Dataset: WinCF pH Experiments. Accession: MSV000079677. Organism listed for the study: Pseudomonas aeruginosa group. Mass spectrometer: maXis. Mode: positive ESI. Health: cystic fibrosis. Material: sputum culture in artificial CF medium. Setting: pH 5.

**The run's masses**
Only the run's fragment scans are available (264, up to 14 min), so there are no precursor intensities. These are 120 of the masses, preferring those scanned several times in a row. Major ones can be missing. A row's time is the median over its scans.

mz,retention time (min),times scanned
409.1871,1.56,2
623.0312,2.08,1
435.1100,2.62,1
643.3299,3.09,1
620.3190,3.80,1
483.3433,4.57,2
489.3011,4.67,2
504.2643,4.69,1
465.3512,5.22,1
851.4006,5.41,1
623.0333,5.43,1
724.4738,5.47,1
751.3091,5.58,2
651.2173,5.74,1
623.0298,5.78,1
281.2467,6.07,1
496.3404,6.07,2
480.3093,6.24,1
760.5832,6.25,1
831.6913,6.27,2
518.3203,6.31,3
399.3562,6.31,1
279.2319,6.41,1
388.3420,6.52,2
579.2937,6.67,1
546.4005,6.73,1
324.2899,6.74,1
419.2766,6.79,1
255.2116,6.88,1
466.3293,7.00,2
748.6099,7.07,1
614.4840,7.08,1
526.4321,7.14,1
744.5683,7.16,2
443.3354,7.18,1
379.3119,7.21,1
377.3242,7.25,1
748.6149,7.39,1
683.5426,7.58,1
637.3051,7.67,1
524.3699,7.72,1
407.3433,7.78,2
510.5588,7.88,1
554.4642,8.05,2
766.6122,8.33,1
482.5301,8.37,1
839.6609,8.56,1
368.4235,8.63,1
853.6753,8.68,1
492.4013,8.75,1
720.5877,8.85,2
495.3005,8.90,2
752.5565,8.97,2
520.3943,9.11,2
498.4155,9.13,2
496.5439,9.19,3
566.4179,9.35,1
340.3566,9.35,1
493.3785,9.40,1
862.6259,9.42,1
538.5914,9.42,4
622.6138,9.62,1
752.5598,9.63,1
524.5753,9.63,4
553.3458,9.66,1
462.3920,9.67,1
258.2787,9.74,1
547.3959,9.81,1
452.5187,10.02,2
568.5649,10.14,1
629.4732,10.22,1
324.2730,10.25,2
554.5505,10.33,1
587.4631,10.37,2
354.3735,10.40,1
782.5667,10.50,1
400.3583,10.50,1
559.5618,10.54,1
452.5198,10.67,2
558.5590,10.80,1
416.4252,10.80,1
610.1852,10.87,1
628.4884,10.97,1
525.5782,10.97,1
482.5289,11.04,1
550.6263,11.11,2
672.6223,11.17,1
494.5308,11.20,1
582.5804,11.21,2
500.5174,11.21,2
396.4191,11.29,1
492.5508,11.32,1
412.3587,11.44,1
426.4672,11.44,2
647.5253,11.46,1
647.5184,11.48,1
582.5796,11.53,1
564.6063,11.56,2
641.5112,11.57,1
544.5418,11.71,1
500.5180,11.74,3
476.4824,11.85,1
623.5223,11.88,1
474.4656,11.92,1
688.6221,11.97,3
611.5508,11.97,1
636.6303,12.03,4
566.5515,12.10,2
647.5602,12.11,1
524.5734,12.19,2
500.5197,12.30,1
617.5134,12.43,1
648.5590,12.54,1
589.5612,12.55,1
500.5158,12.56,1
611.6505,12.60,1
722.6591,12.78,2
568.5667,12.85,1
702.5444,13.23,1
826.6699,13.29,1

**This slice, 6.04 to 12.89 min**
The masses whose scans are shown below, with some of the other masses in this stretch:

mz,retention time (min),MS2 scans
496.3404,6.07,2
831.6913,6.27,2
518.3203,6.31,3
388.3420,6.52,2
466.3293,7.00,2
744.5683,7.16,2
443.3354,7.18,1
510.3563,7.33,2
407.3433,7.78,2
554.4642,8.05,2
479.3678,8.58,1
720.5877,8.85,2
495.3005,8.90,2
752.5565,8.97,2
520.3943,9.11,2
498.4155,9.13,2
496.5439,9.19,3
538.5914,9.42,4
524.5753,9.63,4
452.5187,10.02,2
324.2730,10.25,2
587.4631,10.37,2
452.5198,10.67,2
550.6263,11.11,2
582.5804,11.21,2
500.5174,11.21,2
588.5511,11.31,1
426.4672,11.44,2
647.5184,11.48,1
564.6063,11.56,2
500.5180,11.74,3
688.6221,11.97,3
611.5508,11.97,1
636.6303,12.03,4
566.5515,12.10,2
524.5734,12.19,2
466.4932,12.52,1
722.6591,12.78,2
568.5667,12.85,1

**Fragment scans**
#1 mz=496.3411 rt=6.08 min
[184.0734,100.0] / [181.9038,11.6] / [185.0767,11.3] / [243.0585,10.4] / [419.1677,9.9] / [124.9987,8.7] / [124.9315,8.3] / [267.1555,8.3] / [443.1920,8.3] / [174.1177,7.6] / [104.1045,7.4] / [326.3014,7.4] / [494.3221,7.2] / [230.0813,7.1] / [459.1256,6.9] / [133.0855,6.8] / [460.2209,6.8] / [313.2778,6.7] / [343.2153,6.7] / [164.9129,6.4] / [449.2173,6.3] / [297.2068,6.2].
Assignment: Composition C24H51NO7P+; not identified further. Class: Glycerophospholipids.
Fragment ions: 124.9987 C2H6O4P+; 184.0734 C5H15NO4P+

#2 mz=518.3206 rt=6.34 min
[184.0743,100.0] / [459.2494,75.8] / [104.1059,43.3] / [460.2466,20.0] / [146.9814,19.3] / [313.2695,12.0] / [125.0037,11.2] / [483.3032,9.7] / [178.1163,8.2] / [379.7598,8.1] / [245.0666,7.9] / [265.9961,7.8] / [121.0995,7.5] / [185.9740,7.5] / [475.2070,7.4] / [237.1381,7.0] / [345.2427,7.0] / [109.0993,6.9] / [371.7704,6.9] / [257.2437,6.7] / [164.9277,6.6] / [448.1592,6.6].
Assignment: Composition C24H50NNaO7P+; not identified further.
Fragment ions: 104.1059 C5H14NO+; 146.9814 C2H5NaO4P+; 345.2427 C22H33O3+; 459.2494 C21H41NaO7P+ (C3H9N lost)

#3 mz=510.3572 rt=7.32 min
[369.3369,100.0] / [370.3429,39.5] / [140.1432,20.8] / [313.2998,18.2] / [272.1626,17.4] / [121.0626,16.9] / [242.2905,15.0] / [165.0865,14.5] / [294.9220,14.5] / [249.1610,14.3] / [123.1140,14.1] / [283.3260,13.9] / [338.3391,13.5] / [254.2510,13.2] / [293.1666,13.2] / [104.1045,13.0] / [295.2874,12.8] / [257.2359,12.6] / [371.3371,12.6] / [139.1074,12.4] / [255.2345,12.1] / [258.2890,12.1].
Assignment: [M+H]+ of LPE 20:0, C25H52NO7P (rule-based lipid annotation).
Fragment ions: 140.1432 C9H18N+; 249.1610 C12H26O3P+; 338.3391 C22H44NO+; 369.3369 C23H45O3+

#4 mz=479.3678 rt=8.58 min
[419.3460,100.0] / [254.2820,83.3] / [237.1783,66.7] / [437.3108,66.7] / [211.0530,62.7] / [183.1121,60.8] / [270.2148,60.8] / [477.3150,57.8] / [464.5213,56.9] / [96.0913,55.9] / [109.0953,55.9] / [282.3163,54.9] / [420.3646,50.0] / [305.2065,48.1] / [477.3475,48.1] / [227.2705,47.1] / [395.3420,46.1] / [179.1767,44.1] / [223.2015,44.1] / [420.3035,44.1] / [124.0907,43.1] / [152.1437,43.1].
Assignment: Neutral losses: C2H4O2 to 419.3460. Fragments with one fitting formula: 152.1437 C10H18N+.

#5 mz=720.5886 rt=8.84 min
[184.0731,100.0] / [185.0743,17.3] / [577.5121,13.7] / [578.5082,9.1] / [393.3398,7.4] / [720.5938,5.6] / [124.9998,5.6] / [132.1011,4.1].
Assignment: [M+H]+ of PC O-32:0, C40H82NO7P (rule-based lipid annotation).
Fragment ions: 124.9998 C2H6O4P+; 132.1011 C6H14NO2+; 184.0731 C5H15NO4P+; 720.5938 C40H83NO7P+ (precursor)

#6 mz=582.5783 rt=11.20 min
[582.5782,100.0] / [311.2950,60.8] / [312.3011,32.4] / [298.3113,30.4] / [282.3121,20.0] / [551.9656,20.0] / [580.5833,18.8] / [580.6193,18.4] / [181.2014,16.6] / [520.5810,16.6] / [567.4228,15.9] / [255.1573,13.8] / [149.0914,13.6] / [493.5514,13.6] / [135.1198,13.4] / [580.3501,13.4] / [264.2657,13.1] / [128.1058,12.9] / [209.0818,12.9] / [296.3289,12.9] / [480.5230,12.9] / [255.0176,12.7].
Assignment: Tentative formulas, best first: C37H76NO3+ 0.24. Fragments with one fitting formula: 149.0914 C5H13N2O3+.

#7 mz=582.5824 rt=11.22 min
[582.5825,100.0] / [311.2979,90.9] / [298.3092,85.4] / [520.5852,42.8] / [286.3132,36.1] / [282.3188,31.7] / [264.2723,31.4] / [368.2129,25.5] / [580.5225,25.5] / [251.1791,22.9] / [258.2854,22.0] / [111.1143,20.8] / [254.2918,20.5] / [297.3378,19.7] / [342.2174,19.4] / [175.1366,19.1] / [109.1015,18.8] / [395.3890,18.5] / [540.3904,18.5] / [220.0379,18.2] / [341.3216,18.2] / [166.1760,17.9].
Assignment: Ion formula probably C37H76NO3+. A better scan would help confirm this. Much of the strong signal is not assigned to this ion.

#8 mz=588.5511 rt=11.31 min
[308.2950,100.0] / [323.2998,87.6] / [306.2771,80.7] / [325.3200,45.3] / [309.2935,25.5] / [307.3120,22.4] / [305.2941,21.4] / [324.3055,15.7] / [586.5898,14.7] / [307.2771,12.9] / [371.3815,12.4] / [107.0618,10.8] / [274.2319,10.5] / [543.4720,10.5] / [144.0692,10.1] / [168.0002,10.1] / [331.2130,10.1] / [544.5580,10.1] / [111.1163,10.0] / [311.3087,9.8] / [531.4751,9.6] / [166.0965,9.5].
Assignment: Neutral losses: CO2 to 544.5580. Fragments with one fitting formula: 111.1163 C8H15+.

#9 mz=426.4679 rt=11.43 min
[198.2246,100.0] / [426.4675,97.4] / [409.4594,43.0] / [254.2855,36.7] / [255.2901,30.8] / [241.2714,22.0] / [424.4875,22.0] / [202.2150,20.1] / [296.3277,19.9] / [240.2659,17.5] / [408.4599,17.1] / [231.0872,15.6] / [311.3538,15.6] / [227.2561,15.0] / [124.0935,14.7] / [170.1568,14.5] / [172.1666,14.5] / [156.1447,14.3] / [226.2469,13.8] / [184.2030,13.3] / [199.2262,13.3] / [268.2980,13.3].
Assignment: Ion formula probably C28H60NO+. Much of the strong signal is not assigned to this ion.

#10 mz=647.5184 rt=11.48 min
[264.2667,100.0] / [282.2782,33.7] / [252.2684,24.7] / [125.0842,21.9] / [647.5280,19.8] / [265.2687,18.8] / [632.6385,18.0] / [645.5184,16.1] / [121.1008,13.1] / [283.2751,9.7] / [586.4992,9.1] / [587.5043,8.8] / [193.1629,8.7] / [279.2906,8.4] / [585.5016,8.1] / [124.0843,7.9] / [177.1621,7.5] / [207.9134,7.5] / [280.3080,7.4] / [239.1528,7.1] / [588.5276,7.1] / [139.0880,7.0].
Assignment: A weak lead: HexCer 29:1;O2, C35H67NO8, [M+NH4]+.
Fragment ions: 121.1008 C9H13+; 239.1528 C16H19N2+; 252.2684 C17H34N+; 264.2667 C18H34N+; 282.2782 C18H36NO+; 283.2751 C17H35N2O+

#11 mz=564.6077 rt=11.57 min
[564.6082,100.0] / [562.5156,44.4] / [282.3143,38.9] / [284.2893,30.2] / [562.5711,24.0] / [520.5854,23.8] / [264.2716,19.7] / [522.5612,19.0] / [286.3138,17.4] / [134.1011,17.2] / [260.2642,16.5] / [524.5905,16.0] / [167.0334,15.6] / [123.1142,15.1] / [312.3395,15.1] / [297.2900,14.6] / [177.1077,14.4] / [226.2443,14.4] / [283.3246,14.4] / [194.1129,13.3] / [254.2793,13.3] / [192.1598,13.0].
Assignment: Ion formula probably C38H78NO+. Much of the strong signal is not assigned to this ion.

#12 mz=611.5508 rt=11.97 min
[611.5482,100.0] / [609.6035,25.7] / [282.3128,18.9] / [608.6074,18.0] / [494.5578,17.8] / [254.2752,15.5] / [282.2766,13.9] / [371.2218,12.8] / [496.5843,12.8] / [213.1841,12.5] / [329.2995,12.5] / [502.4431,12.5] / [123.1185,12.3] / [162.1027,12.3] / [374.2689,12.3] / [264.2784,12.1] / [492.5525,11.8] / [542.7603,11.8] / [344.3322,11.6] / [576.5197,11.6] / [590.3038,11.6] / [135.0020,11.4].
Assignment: Ion formula probably C38H72N2NaO2+. Another ion of the same compound would help confirm this.

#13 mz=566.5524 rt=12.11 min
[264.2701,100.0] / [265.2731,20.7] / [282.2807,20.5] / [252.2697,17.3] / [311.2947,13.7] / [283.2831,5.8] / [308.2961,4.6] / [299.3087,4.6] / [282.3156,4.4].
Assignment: Level 3: Cer 18:1;O2/18:0 | C36H71NO3 | [M+H]+.
Fragment ions: 252.2697 C17H34N+; 282.2807 C18H36NO+; 282.3156 C19H40N+; 308.2961 C20H38NO+; 311.2947 C20H39O2+

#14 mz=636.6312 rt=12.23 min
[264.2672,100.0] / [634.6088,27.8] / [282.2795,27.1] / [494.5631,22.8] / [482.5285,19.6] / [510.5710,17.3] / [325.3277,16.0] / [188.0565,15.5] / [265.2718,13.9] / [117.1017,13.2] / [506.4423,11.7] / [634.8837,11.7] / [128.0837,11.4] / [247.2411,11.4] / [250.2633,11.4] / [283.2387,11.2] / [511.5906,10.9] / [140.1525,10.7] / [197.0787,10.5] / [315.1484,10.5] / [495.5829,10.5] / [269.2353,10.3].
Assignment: [M+H]+ of Cer 18:1;O2/23:0, C41H81NO3 (rule-based lipid annotation).
Fragment ions: 247.2411 C18H31+; 264.2672 C18H34N+; 282.2795 C18H36NO+; 482.5285 C32H68NO+; 494.5631 C34H72N+

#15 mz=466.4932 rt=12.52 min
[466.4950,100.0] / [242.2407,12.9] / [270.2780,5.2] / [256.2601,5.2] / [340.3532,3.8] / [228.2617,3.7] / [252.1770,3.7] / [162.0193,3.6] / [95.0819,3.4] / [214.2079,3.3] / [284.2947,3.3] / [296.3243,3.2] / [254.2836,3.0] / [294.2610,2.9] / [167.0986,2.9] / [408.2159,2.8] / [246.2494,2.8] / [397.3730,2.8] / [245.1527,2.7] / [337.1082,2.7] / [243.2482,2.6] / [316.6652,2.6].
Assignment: Unassigned.

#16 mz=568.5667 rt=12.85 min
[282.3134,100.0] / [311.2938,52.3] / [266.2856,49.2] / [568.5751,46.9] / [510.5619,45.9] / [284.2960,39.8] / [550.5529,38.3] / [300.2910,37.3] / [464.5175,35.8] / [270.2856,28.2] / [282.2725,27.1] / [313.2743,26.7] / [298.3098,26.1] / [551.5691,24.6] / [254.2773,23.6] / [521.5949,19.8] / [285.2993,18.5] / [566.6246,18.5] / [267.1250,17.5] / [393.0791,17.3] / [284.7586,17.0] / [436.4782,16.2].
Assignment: Composition C36H74NO3+; not identified further.

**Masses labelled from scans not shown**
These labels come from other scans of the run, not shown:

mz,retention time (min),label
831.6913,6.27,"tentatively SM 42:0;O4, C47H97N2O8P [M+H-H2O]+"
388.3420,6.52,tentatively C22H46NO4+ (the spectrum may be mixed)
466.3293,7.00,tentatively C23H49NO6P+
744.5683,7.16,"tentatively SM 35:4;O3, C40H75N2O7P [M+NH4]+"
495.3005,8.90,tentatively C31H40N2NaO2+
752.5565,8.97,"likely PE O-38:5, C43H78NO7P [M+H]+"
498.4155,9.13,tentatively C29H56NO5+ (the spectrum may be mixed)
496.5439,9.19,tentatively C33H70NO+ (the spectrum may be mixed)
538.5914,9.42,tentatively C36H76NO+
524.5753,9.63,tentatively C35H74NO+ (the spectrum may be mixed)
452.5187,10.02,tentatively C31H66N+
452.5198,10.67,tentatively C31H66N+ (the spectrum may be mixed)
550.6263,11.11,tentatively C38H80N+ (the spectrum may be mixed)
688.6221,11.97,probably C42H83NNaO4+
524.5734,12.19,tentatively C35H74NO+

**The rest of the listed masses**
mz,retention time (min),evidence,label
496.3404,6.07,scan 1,C24H51NO7P+
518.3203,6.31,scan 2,C24H50NNaO7P+
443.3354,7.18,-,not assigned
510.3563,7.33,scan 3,"LPE 20:0, C25H52NO7P [M+H]+"
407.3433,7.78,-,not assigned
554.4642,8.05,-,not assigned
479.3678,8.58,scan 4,not assigned
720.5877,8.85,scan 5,"PC O-32:0, C40H82NO7P [M+H]+"
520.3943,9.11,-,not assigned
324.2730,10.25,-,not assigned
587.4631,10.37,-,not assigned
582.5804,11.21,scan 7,tentatively C37H76NO3+ (the spectrum may be mixed)
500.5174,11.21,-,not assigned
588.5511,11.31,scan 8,not assigned
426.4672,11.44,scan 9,tentatively C28H60NO+ (the spectrum may be mixed)
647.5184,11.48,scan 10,"tentatively HexCer 29:1;O2, C35H67NO8 [M+NH4]+"
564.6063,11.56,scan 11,tentatively C38H78NO+ (the spectrum may be mixed)
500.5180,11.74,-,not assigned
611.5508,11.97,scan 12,tentatively C38H72N2NaO2+
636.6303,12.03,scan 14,"Cer 18:1;O2/23:0, C41H81NO3 [M+H]+"
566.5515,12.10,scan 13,"Cer 18:1;O2/18:0, C36H71NO3 [M+H]+"
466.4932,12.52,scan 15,not assigned
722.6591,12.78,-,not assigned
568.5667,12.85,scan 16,probably C36H74NO3+